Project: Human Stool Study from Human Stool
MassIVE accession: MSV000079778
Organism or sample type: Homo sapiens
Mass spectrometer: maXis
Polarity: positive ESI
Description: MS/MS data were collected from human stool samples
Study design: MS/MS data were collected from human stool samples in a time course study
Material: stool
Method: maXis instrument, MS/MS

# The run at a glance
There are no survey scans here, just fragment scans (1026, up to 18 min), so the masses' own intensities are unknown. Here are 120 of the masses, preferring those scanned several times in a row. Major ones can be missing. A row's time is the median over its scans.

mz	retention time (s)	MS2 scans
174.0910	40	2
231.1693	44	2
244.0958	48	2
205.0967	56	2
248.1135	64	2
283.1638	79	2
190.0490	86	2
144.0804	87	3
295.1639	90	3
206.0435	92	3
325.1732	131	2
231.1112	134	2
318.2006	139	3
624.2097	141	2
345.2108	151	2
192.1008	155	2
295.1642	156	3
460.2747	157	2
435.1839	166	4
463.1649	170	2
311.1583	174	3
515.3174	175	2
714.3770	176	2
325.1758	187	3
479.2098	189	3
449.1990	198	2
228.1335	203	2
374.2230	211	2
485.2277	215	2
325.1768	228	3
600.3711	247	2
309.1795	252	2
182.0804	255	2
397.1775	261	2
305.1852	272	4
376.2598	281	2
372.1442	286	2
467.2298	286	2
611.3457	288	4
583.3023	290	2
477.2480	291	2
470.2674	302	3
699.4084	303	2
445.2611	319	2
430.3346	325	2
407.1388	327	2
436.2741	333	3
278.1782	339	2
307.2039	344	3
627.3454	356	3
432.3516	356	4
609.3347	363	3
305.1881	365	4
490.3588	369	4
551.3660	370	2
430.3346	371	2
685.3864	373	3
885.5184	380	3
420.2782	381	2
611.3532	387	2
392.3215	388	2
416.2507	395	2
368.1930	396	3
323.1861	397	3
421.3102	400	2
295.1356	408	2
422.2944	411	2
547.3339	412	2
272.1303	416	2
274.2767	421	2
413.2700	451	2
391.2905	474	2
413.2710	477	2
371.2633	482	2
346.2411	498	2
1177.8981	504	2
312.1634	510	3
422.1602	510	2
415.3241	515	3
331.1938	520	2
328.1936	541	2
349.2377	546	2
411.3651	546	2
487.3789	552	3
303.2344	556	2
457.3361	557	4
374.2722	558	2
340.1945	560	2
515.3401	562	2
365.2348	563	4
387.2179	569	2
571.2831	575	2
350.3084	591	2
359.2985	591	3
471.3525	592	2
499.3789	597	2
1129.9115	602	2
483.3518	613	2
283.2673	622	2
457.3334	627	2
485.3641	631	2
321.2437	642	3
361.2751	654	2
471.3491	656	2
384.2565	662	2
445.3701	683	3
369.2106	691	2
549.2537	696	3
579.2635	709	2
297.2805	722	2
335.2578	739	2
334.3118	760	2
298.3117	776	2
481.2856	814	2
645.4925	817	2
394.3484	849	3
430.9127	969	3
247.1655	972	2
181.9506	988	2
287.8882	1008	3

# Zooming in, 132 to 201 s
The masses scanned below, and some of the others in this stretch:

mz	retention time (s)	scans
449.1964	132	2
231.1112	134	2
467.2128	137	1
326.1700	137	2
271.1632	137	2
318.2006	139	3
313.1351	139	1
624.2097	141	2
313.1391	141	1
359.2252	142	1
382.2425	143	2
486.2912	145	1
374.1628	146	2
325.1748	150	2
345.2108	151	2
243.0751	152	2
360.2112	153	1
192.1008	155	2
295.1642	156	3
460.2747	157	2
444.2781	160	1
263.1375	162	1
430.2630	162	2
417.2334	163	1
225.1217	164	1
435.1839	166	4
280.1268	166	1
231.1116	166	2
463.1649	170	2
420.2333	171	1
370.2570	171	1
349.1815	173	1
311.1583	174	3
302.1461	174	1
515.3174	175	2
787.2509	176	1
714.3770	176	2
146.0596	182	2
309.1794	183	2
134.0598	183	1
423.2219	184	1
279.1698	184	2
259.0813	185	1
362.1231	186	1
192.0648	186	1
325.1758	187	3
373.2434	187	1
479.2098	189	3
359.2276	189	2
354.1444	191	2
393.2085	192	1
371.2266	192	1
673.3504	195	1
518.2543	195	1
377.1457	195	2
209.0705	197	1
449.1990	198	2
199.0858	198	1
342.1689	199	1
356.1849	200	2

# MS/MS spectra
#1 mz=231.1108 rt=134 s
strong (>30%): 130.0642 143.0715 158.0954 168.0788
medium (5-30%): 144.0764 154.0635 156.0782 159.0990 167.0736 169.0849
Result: Best formula C8H14N4O4 as [M+H]+; not identified further.
Fragment ions: m/z 156.0782 C6H10N3O2+ (loss of C2H5NO2); m/z 168.0788 C7H10N3O2+ (loss of CH5NO2)

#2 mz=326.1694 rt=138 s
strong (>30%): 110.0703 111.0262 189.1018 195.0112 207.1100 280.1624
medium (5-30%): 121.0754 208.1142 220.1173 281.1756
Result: Mass differences fit CH2O2 to 280.1624.

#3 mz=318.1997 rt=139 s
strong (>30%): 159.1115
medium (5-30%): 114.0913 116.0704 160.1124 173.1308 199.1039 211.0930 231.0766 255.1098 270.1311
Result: Low-mass fragments fit 116.0704 C5H10NO2+.

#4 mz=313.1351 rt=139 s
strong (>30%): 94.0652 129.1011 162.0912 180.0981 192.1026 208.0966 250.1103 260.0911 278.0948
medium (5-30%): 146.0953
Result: Low-mass fragments fit 94.0652 C6H8N+.

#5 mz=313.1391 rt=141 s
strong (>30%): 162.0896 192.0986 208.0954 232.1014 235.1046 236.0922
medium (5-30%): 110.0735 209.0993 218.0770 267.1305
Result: Ion formula probably C14H21N2O6+. A better scan would help confirm this.

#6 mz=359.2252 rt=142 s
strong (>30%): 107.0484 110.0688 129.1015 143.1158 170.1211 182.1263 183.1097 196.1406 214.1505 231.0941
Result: Unassigned.

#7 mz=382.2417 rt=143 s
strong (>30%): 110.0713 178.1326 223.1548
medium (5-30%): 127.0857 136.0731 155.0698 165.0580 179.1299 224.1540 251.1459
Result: Low-mass fragments fit 110.0713 C5H8N3+. Commonly read as 110.0713 (histidine immonium), though other structures fit.

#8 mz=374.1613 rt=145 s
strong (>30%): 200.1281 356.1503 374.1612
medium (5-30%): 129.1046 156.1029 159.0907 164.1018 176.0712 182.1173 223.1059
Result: Ion formula probably C20H24NO6+. Confidence 0.51.
Fragment ions: m/z 156.1029 C8H14NO2+; m/z 176.0712 C10H10NO2+; m/z 182.1173 C10H16NO2+; m/z 200.1281 C10H18NO3+; m/z 356.1503 C20H22NO5+ (loss of H2O); m/z 374.1612 C20H24NO6+ precursor

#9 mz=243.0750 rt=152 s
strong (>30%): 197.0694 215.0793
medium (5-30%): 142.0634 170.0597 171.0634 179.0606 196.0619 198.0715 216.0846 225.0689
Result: Mass differences fit CO to 215.0793, CH2O2 to 197.0694. Formula candidates: C8H11N4O5+ 0.10.

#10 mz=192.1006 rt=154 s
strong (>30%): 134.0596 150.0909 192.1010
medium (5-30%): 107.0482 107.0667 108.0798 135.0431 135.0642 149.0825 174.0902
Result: Mass differences fit H2O to 174.0902.

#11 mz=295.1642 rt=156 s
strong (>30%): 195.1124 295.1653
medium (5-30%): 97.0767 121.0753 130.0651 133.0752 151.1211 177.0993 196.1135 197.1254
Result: Low-mass fragments fit 97.0767 C5H9N2+.

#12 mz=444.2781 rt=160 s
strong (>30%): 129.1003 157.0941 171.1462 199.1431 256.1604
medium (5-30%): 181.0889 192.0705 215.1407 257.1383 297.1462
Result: Unassigned.

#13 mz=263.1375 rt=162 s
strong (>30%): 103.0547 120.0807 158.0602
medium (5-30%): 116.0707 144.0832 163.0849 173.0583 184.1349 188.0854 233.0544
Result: Low-mass fragments fit 116.0707 C5H10NO2+.

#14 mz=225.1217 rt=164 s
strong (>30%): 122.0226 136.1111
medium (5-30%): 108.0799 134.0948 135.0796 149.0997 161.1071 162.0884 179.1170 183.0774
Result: No confident match or formula.

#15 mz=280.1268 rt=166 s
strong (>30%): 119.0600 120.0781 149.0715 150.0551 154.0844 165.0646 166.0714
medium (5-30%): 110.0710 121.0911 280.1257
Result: Unknown.

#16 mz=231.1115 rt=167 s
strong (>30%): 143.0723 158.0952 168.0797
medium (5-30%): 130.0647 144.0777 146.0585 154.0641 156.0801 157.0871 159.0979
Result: No annotation.

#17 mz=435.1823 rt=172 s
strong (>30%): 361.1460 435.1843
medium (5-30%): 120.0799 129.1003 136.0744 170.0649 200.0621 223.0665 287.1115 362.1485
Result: Not annotated.

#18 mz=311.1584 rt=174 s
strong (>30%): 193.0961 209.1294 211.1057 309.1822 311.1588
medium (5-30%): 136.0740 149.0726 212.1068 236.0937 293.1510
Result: No confident match or formula.

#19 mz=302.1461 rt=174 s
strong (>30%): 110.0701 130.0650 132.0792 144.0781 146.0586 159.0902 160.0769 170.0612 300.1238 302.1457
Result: No confident match or formula.

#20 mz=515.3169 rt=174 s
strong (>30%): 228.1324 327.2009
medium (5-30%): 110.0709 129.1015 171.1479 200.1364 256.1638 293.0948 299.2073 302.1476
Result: No annotation.

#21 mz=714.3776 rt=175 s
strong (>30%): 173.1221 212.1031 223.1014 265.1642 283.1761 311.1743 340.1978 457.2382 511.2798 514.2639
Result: Ion formula probably C30H52N9O11+. A better scan would help confirm this. Confidence 0.70.
Fragment ions: m/z 212.1031 C9H14N3O3+; m/z 223.1014 C15H13NO+•

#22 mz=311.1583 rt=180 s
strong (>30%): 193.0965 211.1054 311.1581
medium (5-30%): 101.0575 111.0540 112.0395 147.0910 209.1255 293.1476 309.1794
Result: Mass differences fit H2O to 293.1476. Low-mass fragments fit 112.0395 C5H6NO2+.

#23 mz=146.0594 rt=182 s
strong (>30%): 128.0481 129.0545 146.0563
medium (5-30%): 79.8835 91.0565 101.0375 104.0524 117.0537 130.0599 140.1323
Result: Mass differences fit H2O to 128.0481, CH3NO to 101.0375.

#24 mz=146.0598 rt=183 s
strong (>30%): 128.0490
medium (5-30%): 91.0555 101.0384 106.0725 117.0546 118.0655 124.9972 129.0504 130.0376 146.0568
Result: Mass differences fit H2O to 128.0490, CO to 118.0655, CH3NO to 101.0384. Low-mass fragments fit 118.0655 C8H8N+, 91.0555 C7H7+. Commonly read as 91.0555 (benzyl or tropylium), though other structures fit.

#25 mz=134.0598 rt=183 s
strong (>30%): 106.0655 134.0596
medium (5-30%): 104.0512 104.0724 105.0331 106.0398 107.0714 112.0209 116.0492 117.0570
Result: Ion C8H8NO+, likely [M+H]+ of C8H7NO; structure open. Confidence 0.96.
Ranked candidates for C8H7NO [M+H]+: 2-Oxindole, O=C1Cc2ccccc2N1 18%; 3-hydroxyindole, Oc1c[nH]c2ccccc12 4%; none of these 78%
Fragment ions: m/z 104.0512 C7H6N+ (loss of CH2O); m/z 105.0331 C7H5O+ (loss of CH3N); m/z 106.0655 C7H8N+ (loss of CO); m/z 116.0492 C8H6N+ (loss of H2O); m/z 134.0596 C8H8NO+ precursor

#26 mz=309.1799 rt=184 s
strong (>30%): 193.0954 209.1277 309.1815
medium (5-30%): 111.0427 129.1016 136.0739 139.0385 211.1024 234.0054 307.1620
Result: Unassigned.

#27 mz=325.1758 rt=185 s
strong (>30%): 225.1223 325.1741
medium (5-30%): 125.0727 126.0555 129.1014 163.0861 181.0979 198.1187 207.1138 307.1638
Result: Mass differences fit H2O to 307.1638. Low-mass fragments fit 125.0727 C6H9N2O+.

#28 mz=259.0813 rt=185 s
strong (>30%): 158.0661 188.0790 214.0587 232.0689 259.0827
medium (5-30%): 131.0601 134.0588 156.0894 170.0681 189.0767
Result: Mass differences fit HCN to 232.0689, CH3NO to 214.0587.

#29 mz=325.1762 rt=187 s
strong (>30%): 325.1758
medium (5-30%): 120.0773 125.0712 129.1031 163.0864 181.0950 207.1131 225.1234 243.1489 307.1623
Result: Ion formula probably C16H25N2O5+. A better scan would help confirm this. Confidence 0.71.
Fragment ions: m/z 125.0712 C6H9N2O+; m/z 129.1031 C6H13N2O+; m/z 163.0864 C9H11N2O+; m/z 207.1131 C11H15N2O2+; m/z 225.1234 C11H17N2O3+; m/z 243.1489 C15H19N2O+; m/z 325.1758 C16H25N2O5+ precursor

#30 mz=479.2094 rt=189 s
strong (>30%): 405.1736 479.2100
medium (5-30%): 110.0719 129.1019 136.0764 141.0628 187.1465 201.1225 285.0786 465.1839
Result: Unknown.

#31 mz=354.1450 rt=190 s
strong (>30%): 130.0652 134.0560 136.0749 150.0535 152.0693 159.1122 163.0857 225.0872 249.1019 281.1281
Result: Ion C19H20N3O4+, likely [M+H]+ of C19H19N3O4; structure open.

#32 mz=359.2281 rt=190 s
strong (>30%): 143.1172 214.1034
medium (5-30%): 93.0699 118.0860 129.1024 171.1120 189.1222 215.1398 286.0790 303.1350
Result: Low-mass fragments fit 118.0860 C5H12NO2+, 93.0699 C7H9+.

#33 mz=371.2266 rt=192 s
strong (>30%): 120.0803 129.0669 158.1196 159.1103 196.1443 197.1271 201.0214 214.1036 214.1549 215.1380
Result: Low-mass fragments fit 158.1196 C8H16NO2+.

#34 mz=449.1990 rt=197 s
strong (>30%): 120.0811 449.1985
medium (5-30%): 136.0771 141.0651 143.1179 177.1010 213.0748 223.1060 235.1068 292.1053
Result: Low-mass fragments fit 136.0771 C8H10NO+, 120.0811 C8H10N+. Commonly read as 136.0771 (tyrosine immonium), 120.0811 (phenylalanine immonium), though other structures fit.

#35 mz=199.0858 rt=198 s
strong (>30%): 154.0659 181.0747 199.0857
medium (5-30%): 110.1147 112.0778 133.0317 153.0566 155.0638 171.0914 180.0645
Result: Mass differences fit H2O to 181.0747, CO to 171.0914.

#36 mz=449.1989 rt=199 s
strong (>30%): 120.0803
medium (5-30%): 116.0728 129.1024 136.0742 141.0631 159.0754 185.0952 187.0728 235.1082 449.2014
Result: Not annotated.

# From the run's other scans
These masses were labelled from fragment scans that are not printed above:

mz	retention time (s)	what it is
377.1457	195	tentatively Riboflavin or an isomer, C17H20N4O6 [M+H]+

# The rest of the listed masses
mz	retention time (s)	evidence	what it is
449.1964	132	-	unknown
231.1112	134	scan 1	probably C8H14N4O4 [M+H]+
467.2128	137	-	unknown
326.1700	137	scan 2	unknown
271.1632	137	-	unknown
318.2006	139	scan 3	unknown
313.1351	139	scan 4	unknown
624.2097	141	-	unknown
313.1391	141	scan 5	tentatively C14H21N2O6+
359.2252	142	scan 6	unknown
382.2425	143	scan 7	unknown
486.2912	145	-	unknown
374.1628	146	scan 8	tentatively C20H24NO6+
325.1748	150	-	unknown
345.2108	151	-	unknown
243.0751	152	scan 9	unknown
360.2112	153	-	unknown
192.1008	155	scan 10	unknown
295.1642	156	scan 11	unknown
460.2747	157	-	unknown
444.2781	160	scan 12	unknown
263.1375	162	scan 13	unknown
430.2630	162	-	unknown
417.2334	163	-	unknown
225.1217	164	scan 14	unknown
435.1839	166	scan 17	unknown
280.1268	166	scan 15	unknown
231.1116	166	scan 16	unknown
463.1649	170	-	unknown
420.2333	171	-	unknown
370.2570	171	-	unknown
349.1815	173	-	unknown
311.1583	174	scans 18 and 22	unknown
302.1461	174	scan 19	unknown
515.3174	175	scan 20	unknown
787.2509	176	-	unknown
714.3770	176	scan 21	tentatively C30H52N9O11+
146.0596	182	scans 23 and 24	unknown
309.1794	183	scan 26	unknown
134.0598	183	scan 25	probably C8H7NO [M+H]+
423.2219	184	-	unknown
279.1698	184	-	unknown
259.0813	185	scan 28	unknown
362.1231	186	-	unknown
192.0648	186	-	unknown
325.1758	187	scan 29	tentatively C16H25N2O5+
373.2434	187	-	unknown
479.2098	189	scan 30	unknown
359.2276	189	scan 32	unknown
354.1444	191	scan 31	probably C19H19N3O4 [M+H]+
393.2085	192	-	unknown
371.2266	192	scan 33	unknown
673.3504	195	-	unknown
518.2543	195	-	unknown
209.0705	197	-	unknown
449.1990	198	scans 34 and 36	unknown
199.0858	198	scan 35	unknown
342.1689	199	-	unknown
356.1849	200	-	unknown